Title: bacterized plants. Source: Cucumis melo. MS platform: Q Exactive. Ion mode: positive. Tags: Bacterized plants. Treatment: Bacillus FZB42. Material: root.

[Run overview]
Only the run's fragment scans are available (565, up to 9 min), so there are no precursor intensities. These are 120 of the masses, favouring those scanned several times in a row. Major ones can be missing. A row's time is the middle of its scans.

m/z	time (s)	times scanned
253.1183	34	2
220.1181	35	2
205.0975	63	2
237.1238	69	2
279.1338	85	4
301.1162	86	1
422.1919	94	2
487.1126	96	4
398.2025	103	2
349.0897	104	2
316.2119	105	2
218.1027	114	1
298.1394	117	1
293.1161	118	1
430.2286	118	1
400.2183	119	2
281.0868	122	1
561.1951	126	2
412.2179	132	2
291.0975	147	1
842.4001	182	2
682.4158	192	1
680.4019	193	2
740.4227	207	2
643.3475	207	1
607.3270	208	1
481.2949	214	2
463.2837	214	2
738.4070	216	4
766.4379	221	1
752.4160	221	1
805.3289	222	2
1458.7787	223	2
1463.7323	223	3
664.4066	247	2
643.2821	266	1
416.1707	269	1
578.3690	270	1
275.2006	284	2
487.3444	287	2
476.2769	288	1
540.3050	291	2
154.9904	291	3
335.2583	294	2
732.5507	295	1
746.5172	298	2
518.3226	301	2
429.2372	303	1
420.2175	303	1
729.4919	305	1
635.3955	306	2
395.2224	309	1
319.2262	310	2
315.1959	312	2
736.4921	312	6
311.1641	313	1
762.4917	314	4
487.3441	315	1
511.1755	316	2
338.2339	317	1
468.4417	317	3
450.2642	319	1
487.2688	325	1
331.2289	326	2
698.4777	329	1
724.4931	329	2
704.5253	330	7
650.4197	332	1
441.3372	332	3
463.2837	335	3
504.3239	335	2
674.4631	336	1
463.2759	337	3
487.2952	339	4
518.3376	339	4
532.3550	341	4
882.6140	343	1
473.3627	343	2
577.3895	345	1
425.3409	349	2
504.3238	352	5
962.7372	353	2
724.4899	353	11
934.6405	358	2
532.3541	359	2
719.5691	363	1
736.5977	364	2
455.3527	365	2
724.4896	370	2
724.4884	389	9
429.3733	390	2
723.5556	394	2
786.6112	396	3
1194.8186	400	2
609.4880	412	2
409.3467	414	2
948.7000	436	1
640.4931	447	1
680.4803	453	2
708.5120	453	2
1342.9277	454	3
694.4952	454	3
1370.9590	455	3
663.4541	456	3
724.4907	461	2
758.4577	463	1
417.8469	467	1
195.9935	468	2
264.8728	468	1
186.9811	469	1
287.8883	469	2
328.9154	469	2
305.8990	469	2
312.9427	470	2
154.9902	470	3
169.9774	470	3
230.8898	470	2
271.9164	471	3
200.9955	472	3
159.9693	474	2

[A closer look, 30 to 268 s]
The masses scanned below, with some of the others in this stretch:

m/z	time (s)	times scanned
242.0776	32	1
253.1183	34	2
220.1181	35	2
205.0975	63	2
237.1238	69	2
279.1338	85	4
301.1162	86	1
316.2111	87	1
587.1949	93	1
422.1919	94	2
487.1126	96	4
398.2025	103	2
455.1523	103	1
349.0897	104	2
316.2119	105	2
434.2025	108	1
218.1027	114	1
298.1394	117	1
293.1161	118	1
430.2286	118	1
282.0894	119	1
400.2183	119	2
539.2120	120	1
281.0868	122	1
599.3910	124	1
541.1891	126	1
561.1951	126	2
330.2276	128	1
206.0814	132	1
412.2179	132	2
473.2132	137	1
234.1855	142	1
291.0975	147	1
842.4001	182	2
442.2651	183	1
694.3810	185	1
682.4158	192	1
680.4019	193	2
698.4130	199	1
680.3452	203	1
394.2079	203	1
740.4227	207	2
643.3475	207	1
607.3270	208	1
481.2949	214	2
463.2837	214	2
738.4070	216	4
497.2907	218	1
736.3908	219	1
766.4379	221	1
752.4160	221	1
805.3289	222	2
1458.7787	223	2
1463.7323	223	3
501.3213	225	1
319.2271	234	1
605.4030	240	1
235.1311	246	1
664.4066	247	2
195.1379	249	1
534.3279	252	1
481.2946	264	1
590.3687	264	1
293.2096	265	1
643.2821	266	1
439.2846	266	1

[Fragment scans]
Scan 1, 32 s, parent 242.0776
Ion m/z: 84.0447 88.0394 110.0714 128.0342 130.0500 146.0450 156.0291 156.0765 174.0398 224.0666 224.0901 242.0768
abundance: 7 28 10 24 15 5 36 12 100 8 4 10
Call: Ion C9H12N3O5+, likely [M+H]+ of C9H11N3O5; structure open. (p = 0.86). Likely class: Carboxylic acids and derivatives.
Annotated peaks: 84.0447 C4H6NO+; 88.0394 C3H6NO2+; 110.0714 C5H8N3+; 128.0342 C5H6NO3+; 130.0500 C5H8NO3+; 146.0450 C5H8NO4+ loss of C4H4N2O; 156.0291 C6H6NO4+ loss of C3H6N2O; 156.0765 C6H10N3O2+ loss of C3H2O3; 174.0398 C6H8NO5+ loss of C3H4N2; 224.0666 C9H10N3O4+ loss of H2O; 242.0768 C9H12N3O5+ precursor

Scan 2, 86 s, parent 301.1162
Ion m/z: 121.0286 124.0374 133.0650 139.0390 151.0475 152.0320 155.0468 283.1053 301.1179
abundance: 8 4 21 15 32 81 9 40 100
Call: Ion C14H18N2NaO4+, likely [M+Na]+ of C14H18N2O4; structure open. (p = 0.95). Likely class: Carboxylic acids and derivatives.
Chance of each structure for C14H18N2O4 [M+Na]+: 9% NC(=O)CCC(NCC=Cc1ccc(O)cc1)C(=O)O (in silico); 4% NC(CCC(=O)NC1c2ccccc2CC1O)C(=O)O (in silico); 87% something else
Annotated peaks: 121.0286 C7H5O2+; 124.0374 C4H7NNaO2+; 133.0650 C9H9O+; 139.0390 C7H7O3+; 151.0475 C5H8N2NaO2+; 152.0320 C5H7NNaO3+; 155.0468 C9H8NaO+; 283.1053 C14H16N2NaO3+ loss of H2O; 301.1179 C14H18N2NaO4+ precursor

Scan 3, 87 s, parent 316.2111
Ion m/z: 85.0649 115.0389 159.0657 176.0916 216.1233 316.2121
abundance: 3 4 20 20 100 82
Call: [M+H]+ of C16H29NO5; best candidate, uncertain: COC(=O)CCC(=O)OCCN1C(C)(C)CC(O)CC1(C)C. (p = 0.66).
Chance of each structure for C16H29NO5 [M+H]+: 66% COC(=O)CCC(=O)OCCN1C(C)(C)CC(O)CC1(C)C; 6% C=C(CC(=O)OC)OOCCN1C(C)(C)CC(O)CC1(C)C; 3% COC(=O)CCC(=O)OCCN1C(C)(C)CCC(O)C1(C)C; 25% something else
Annotated peaks: 159.0657 C7H11O4+; 176.0916 C7H14NO4+; 216.1233 C10H18NO4+; 316.2121 C16H30NO5+ precursor

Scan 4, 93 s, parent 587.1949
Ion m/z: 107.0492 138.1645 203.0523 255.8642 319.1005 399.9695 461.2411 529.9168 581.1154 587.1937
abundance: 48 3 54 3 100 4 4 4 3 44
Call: Ion C24H36NaO15+, likely [M+Na]+ of C24H36O15; structure open. (p = 0.96).
Chance of each structure for C24H36O15 [M+Na]+: 45% CC(C)(OC1OC(CO)C(O)C(O)C1O)C(O)C(=O)OCc1ccc(OC2OC(CO)C(O)C(O)C2O)cc1; 3% CC(C)(O)C(OC1OC(CO)C(O)C(O)C1O)C(=O)OCc1ccc(OC2OC(CO)C(O)C(O)C2O)cc1 (in silico); 52% something else
Annotated peaks: 107.0492 C7H7O+; 203.0523 C6H12NaO6+; 319.1005 C11H20NaO9+; 587.1937 C24H36NaO15+ precursor

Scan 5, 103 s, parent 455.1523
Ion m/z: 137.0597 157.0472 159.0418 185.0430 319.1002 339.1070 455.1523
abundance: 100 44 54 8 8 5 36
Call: Ion C19H28NaO11+, likely [M+Na]+ of C19H28O11; structure open. (p = 0.99).
Annotated peaks: 137.0597 C8H9O2+; 157.0472 C5H10NaO4+; 159.0418 C8H8NaO2+; 185.0430 C6H10NaO5+; 319.1002 C11H20NaO9+; 339.1070 C16H19O8+; 455.1523 C19H28NaO11+ precursor

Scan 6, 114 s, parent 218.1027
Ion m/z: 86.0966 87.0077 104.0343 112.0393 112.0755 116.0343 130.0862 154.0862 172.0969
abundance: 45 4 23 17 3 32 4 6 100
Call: Ion C9H16NO5+, likely [M+H]+ of C9H15NO5; structure open. (p = 1.00). Likely class: Carboxylic acids and derivatives.
Chance of each structure for C9H15NO5 [M+H]+: 20% 2-[(2-carboxyacetyl)amino]-4-methylpentanoic acid, CC(C)CC(NC(=O)CC(=O)O)C(=O)O (in silico); 80% something else
Annotated peaks: 86.0966 C5H12N+; 87.0077 C3H3O3+; 104.0343 C3H6NO3+; 112.0393 C5H6NO2+; 116.0343 C4H6NO3+; 154.0862 C8H12NO2+ loss of CH2O2 + H2O; 172.0969 C8H14NO3+ loss of CH2O2

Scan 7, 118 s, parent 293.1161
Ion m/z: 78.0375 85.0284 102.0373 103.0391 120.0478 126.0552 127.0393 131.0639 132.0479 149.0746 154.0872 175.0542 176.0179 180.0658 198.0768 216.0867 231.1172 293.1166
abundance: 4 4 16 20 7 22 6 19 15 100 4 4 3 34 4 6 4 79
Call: Composition C11H21N2O5S+; not identified further. (p = 0.91).
Annotated peaks: 78.0375 C2H8NS+; 85.0284 C4H5O2+; 102.0373 C4H8NS+; 103.0391 C4H7O3+; 120.0478 C4H10NOS+; 126.0552 C6H8NO2+; 127.0393 C6H7O3+; 131.0639 C5H11N2S+; 132.0479 C5H10NOS+; 149.0746 C5H13N2OS+; 180.0658 C9H10NO3+; 198.0768 C9H12NO4+; 216.0867 C9H14NO5+ loss of C2H7NS; 231.1172 C10H19N2O2S+ loss of CH2O3; 293.1166 C11H21N2O5S+ precursor

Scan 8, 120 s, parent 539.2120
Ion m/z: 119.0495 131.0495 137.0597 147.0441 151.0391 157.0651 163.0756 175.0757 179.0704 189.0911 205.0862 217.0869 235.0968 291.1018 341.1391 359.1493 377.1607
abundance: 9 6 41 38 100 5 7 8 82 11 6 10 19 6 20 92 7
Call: Ion C26H35O12+, likely [M+H]+ of C26H34O12; structure open. (p = 0.99). Likely class: Lignan glycosides.
Annotated peaks: 119.0495 C8H7O+; 131.0495 C9H7O+; 137.0597 C8H9O2+; 147.0441 C9H7O2+; 151.0391 C8H7O3+; 157.0651 C11H9O+; 163.0756 C10H11O2+; 175.0757 C11H11O2+; 179.0704 C10H11O3+; 189.0911 C12H13O2+; 205.0862 C12H13O3+; 217.0869 C13H13O3+; 235.0968 C13H15O4+; 291.1018 C19H15O3+; 341.1391 C20H21O5+; 359.1493 C20H23O6+; 377.1607 C20H25O7+

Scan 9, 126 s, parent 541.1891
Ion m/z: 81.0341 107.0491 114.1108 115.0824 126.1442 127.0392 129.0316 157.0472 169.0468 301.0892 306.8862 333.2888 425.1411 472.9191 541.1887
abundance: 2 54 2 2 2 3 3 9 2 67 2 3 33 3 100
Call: Ion C23H34NaO13+, likely [M+Na]+ of C23H34O13; structure open. (p = 0.97).
Annotated peaks: 107.0491 C7H7O+; 127.0392 C6H7O3+; 129.0316 C7H6NaO+; 157.0472 C5H10NaO4+; 301.0892 C11H18NaO8+; 425.1411 C18H26NaO10+; 541.1887 C23H34NaO13+ precursor

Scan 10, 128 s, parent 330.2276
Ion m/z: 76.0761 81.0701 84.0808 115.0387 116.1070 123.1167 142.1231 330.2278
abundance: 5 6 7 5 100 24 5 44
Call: Ion C17H32NO5+, likely [M+H]+ of C17H31NO5; structure open. (p = 0.97). Likely class: Fatty Acyls.
Chance of each structure for C17H31NO5 [M+H]+: 9% COCCN1C(C)(C)CC(OC(=O)CCCC(=O)O)CC1(C)C (in silico); 6% COCCN1C(C)(C)CC(OC(=O)CCC(=O)OC)CC1(C)C (in silico); 85% something else
Annotated peaks: 76.0761 C3H10NO+; 81.0701 C6H9+; 84.0808 C5H10N+; 115.0387 C5H7O3+; 116.1070 C6H14NO+; 123.1167 C9H15+; 142.1231 C8H16NO+; 330.2278 C17H32NO5+ precursor

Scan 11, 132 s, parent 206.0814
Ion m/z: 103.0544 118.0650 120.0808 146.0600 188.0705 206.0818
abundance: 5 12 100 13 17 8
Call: Composition C11H12NO3+; not identified further. May be an in-source fragment. (p = 1.00).
Annotated peaks: 103.0544 C8H7+; 118.0650 C8H8N+ loss of C3H4O3; 120.0808 C8H10N+ loss of C3H2O3; 146.0600 C9H8NO+ loss of C2H4O2; 188.0705 C11H10NO2+ loss of H2O; 206.0818 C11H12NO3+ precursor

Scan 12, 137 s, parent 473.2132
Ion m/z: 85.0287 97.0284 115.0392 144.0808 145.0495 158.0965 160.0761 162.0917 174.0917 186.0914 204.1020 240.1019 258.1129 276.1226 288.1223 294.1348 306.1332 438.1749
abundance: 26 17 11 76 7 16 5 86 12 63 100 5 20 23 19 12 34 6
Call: Ion C21H33N2O10+, likely [M+NH4]+ of C21H29NO10; structure open. (p = 0.97).
Annotated peaks: 85.0287 C4H5O2+; 97.0284 C5H5O2+; 115.0392 C5H7O3+; 144.0808 C10H10N+; 145.0495 C6H9O4+; 158.0965 C11H12N+; 160.0761 C10H10NO+; 162.0917 C10H12NO+; 174.0917 C11H12NO+; 186.0914 C12H12NO+; 204.1020 C12H14NO2+; 240.1019 C15H14NO2+; 258.1129 C15H16NO3+; 276.1226 C15H18NO4+; 294.1348 C15H20NO5+; 306.1332 C16H20NO5+; 438.1749 C21H28NO9+ loss of H2O + NH3

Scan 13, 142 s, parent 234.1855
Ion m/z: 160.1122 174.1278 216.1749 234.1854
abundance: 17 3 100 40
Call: Ion C15H24NO+, likely [M+H]+ of C15H23NO; structure open. (p = 0.99).
Chance of each structure for C15H23NO [M+H]+: 10% Cananodine, Cc1ccc2c(n1)CC(C(C)(C)O)CCC2C; 90% something else
Annotated peaks: 160.1122 C11H14N+ loss of C4H10O; 216.1749 C15H22N+ loss of H2O; 234.1854 C15H24NO+ precursor

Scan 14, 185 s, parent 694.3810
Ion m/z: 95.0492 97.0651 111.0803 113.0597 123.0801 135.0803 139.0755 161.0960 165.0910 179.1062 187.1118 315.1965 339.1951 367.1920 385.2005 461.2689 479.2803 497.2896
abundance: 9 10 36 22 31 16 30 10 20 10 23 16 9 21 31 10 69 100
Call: Tentative: Cucurbitacine I glucoside (C36H52O12, [M+NH4]+), CC(C)(O)C=CC(=O)C(C)(O)C1C(O)CC2(C)C3CC=C4C(C=C(OC5OC(CO)C(O)C(O)C5O)C(=O)C4(C)C)C3(C)C(=O)CC12C, or a close isomer.
Annotated peaks: 111.0803 C7H11O+; 113.0597 C6H9O2+; 139.0755 C8H11O2+; 165.0910 C10H13O2+; 315.1965 C20H27O3+; 339.1951 C22H27O3+; 367.1920 C23H27O4+; 385.2005 C23H29O5+; 497.2896 C30H41O6+

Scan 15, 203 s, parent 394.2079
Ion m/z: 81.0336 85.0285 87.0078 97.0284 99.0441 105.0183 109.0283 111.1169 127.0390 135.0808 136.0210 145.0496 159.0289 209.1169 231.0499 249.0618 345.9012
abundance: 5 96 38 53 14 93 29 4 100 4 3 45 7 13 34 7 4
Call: Ion C17H32NO9+, likely [M+NH4]+ of C17H28O9; structure open. (p = 1.00).
Annotated peaks: 81.0336 C5H5O+; 85.0285 C4H5O2+; 87.0078 C3H3O3+; 97.0284 C5H5O2+; 99.0441 C5H7O2+; 105.0183 C3H5O4+; 109.0283 C6H5O2+; 127.0390 C6H7O3+; 135.0808 C9H11O+; 145.0496 C6H9O4+; 159.0289 C6H7O5+; 209.1169 C12H17O3+; 249.0618 C9H13O8+

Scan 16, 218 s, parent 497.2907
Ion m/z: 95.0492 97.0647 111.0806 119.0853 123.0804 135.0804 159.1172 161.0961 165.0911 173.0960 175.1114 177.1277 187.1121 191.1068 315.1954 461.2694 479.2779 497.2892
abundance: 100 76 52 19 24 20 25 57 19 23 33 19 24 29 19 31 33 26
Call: Composition C30H41O6+; not identified further. (p = 1.00). Likely class: Steroids and steroid derivatives.
Annotated peaks: 95.0492 C6H7O+; 97.0647 C6H9O+; 111.0806 C7H11O+; 119.0853 C9H11+; 123.0804 C8H11O+; 135.0804 C9H11O+; 159.1172 C12H15+; 161.0961 C11H13O+; 165.0911 C10H13O2+; 173.0960 C12H13O+; 175.1114 C12H15O+; 177.1277 C12H17O+; 187.1121 C13H15O+; 191.1068 C12H15O2+; 315.1954 C20H27O3+; 461.2694 C30H37O4+ loss of 2 H2O; 479.2779 C30H39O5+ loss of H2O; 497.2892 C30H41O6+ precursor

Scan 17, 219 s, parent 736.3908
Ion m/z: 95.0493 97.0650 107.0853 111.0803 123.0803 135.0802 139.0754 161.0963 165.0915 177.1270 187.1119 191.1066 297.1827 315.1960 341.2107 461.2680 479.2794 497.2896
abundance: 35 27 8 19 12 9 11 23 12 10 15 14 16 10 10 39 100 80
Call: [M+NH4]+ of C38H54O13; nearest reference CC(=O)OC(C)(C)C=CC(=O)C(C)(O)C1C(O)CC2(C)C3CC=C4C(C=C(OC5OC(CO)C(O)C(O)C5O)C(=O)C4(C)C)C3(C)C(=O)CC12C, or a close isomer. Alternative with the same formula: CC(=O)OC(C)(C)C=CC(=O)C(C)(O)C1C(O)CC2(C)C3CC=C4C(=CC(OC5OC(CO)C(O)C(O)C5O)C(=O)C4(C)C)C3(C)C(=O)CC12C. Compound class: Lipids and lipid-like molecules / Steroids and steroid derivatives.
Annotated peaks: 95.0493 C6H7O+; 97.0650 C6H9O+; 107.0853 C8H11+; 111.0803 C7H11O+; 123.0803 C8H11O+; 135.0802 C9H11O+; 161.0963 C11H13O+; 177.1270 C12H17O+; 187.1119 C13H15O+; 191.1066 C12H15O2+; 341.2107 C22H29O3+; 479.2794 C30H39O5+; 497.2896 C30H41O6+

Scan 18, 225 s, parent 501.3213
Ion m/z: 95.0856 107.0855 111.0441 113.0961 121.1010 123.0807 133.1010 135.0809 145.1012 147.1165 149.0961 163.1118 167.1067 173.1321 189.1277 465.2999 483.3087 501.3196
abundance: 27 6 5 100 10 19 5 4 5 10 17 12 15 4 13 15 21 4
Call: Composition C30H45O6+; not identified further. (p = 1.00). Likely class: Steroids and steroid derivatives.
Annotated peaks: 95.0856 C7H11+; 107.0855 C8H11+; 111.0441 C6H7O2+; 113.0961 C7H13O+; 121.1010 C9H13+; 123.0807 C8H11O+; 133.1010 C10H13+; 135.0809 C9H11O+; 145.1012 C11H13+; 147.1165 C11H15+; 149.0961 C10H13O+; 163.1118 C11H15O+; 167.1067 C10H15O2+; 173.1321 C13H17+; 189.1277 C13H17O+; 465.2999 C30H41O4+ loss of 2 H2O; 483.3087 C30H43O5+ loss of H2O; 501.3196 C30H45O6+ precursor

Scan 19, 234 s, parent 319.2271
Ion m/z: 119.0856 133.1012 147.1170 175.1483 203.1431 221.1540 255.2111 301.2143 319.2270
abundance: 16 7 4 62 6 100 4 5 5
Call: Composition C20H31O3+; not identified further. (p = 0.99).
Annotated peaks: 119.0856 C9H11+; 133.1012 C10H13+; 175.1483 C13H19+; 203.1431 C14H19O+; 221.1540 C14H21O2+ loss of C6H10O; 319.2270 C20H31O3+ precursor

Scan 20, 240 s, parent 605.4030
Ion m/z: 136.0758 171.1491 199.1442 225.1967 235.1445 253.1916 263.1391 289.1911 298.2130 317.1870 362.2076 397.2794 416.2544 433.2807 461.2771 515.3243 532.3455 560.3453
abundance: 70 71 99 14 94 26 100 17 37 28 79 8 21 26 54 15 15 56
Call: Tentative composition C31H53N6O6+. (p = 0.76).
Annotated peaks: 136.0758 C8H10NO+; 171.1491 C9H19N2O+; 199.1442 C10H19N2O2+; 225.1967 C13H25N2O+; 235.1445 C13H19N2O2+; 253.1916 C14H25N2O2+; 263.1391 C14H19N2O3+; 289.1911 C17H25N2O2+; 298.2130 C15H28N3O3+; 317.1870 C18H25N2O3+; 362.2076 C19H28N3O4+; 416.2544 C23H34N3O4+; 433.2807 C23H37N4O4+; 461.2771 C24H37N4O5+; 515.3243 C28H43N4O5+ loss of C3H10N2O; 560.3453 C29H46N5O6+ loss of C2H7N

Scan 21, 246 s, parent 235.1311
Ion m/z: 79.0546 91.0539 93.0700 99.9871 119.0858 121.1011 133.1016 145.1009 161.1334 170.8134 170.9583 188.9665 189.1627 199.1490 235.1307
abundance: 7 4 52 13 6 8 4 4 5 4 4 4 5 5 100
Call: Composition C12H20NaO3+; not identified further. This ion alone may not settle the call. (p = 0.94).
Annotated peaks: 79.0546 C6H7+; 91.0539 C7H7+; 93.0700 C7H9+; 119.0858 C9H11+; 121.1011 C9H13+; 133.1016 C10H13+; 145.1009 C11H13+; 161.1334 C12H17+; 235.1307 C12H20NaO3+ precursor

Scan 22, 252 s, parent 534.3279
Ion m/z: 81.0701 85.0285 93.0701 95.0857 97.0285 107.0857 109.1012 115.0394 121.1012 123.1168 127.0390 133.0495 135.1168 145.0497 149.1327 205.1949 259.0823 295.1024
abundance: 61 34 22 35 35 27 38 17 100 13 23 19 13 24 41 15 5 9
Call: Ion C26H48NO10+, likely [M+NH4]+ of C26H44O10; structure open. (p = 1.00). Likely class: Prenol lipids.
Chance of each structure for C26H44O10 [M+NH4]+: 8% CC1CCC(C(C)(C)OC2OC(COC3OCC(O)C(O)C3O)C(O)C(O)C2O)CC2=C1CCC2C; 4% C=CC(C)(CCC=C(C)CCC=C(C)C)OC1OC(COC2OCC(O)C(O)C2O)C(O)C(O)C1O (in silico); 88% something else
Annotated peaks: 81.0701 C6H9+; 85.0285 C4H5O2+; 93.0701 C7H9+; 95.0857 C7H11+; 97.0285 C5H5O2+; 107.0857 C8H11+; 109.1012 C8H13+; 115.0394 C5H7O3+; 121.1012 C9H13+; 123.1168 C9H15+; 127.0390 C6H7O3+; 133.0495 C5H9O4+; 135.1168 C10H15+; 145.0497 C6H9O4+; 149.1327 C11H17+; 205.1949 C15H25+; 259.0823 C11H15O7+; 295.1024 C11H19O9+

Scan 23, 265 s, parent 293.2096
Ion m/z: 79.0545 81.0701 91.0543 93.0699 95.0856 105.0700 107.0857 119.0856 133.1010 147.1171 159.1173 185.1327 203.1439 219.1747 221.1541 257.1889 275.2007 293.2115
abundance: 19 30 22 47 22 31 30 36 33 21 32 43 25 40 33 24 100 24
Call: Ion C18H29O3+, likely [M+H]+ of C18H28O3; structure open. (p = 0.81).
Annotated peaks: 79.0545 C6H7+; 81.0701 C6H9+; 91.0543 C7H7+; 93.0699 C7H9+; 95.0856 C7H11+; 105.0700 C8H9+; 107.0857 C8H11+; 119.0856 C9H11+; 133.1010 C10H13+; 147.1171 C11H15+; 159.1173 C12H15+; 203.1439 C14H19O+ loss of C4H10O2; 219.1747 C15H23O+ loss of C3H6O2; 221.1541 C14H21O2+ loss of C4H8O; 275.2007 C18H27O2+ loss of H2O; 293.2115 C18H29O3+ precursor

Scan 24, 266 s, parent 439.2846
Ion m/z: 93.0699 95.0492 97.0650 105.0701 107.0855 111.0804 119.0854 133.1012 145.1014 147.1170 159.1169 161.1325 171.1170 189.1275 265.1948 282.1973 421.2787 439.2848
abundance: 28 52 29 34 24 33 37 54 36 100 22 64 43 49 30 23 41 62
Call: Composition C28H39O4+; not identified further. (p = 0.98). Likely class: Steroids and steroid derivatives.
Annotated peaks: 93.0699 C7H9+; 95.0492 C6H7O+; 97.0650 C6H9O+; 105.0701 C8H9+; 107.0855 C8H11+; 111.0804 C7H11O+; 119.0854 C9H11+; 133.1012 C10H13+; 145.1014 C11H13+; 147.1170 C11H15+; 159.1169 C12H15+; 161.1325 C12H17+; 171.1170 C13H15+; 189.1275 C13H17O+; 265.1948 C20H25+; 282.1973 C20H26O+•; 439.2848 C28H39O4+ precursor

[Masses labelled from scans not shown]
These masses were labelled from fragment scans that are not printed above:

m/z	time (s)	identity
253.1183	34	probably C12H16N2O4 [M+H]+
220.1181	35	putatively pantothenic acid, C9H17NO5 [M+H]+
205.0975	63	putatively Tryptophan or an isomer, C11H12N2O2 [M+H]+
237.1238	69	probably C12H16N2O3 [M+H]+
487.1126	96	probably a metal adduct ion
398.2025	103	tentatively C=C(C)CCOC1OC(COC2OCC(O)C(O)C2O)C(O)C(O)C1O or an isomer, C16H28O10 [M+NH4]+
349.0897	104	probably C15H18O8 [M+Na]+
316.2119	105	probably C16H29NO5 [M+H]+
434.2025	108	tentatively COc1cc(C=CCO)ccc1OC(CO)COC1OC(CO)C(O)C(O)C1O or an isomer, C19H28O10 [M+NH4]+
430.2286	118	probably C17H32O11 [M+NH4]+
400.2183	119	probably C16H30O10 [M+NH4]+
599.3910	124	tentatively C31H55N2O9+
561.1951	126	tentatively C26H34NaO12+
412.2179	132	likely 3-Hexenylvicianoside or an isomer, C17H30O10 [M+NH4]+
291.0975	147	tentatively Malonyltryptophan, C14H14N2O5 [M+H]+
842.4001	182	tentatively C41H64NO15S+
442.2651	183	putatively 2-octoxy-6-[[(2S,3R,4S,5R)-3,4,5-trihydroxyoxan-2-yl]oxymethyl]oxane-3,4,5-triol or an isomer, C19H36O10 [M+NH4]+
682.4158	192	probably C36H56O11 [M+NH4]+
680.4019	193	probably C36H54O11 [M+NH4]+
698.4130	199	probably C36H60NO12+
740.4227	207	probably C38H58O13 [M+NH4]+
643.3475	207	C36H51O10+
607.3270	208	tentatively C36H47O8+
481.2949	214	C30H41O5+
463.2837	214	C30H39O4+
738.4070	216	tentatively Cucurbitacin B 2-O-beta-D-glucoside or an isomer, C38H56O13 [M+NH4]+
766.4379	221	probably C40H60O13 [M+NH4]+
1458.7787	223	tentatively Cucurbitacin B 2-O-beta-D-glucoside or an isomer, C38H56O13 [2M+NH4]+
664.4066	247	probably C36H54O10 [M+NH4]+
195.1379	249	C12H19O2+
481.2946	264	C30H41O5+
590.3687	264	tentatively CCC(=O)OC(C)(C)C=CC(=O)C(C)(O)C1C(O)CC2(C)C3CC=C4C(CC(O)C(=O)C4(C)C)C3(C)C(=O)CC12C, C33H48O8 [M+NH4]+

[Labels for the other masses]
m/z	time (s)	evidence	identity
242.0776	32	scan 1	probably C9H11N3O5 [M+H]+
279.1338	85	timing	probably [M+H]+ of the molecule that gives 301.1162 (C14H18N2O4)
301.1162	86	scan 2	probably C14H18N2O4 [M+Na]+
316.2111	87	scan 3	tentatively COC(=O)CCC(=O)OCCN1C(C)(C)CC(O)CC1(C)C, C16H29NO5 [M+H]+, usually a lab contaminant
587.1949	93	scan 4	probably C24H36O15 [M+Na]+
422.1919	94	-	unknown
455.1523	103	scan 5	probably C19H28O11 [M+Na]+
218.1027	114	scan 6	probably C9H15NO5 [M+H]+
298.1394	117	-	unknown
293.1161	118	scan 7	C11H21N2O5S+
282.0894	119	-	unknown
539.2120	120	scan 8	probably C26H34O12 [M+H]+
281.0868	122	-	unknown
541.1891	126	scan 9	probably C23H34O13 [M+Na]+
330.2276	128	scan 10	probably C17H31NO5 [M+H]+
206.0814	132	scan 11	C11H12NO3+
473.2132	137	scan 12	probably C21H29NO10 [M+NH4]+
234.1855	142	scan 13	probably C15H23NO [M+H]+
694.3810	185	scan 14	tentatively Cucurbitacine I glucoside or an isomer, C36H52O12 [M+NH4]+
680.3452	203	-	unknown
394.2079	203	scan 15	probably C17H28O9 [M+NH4]+
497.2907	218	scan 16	C30H41O6+
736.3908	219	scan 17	tentatively CC(=O)OC(C)(C)C=CC(=O)C(C)(O)C1C(O)CC2(C)C3CC=C4C(C=C(OC5OC(CO)C(O)C(O)C5O)C(=O)C4(C)C)C3(C)C(=O)CC12C or an isomer, C38H54O13 [M+NH4]+
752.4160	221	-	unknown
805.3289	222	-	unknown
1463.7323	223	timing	probably [2M+Na]+ of the molecule that gives 1458.7787 (tentatively Cucurbitacin B 2-O-beta-D-glucoside or an isomer)
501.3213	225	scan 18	C30H45O6+
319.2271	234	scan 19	C20H31O3+
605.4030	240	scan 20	tentatively C31H53N6O6+
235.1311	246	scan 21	probably C12H20NaO3+
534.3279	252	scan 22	probably C26H44O10 [M+NH4]+
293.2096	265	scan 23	probably C18H28O3 [M+H]+
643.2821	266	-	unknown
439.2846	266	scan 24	C28H39O4+

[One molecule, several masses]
- At 86 s, 2 masses probably come from one molecule, C14H18N2O4: 301.1162 [M+Na]+ and 279.1338 [M+H]+.
- At 223 s, 2 masses probably come from one molecule, tentatively Cucurbitacin B 2-O-beta-D-glucoside or an isomer (C38H56O13): 1458.7787 [2M+NH4]+ and 1463.7323 [2M+Na]+.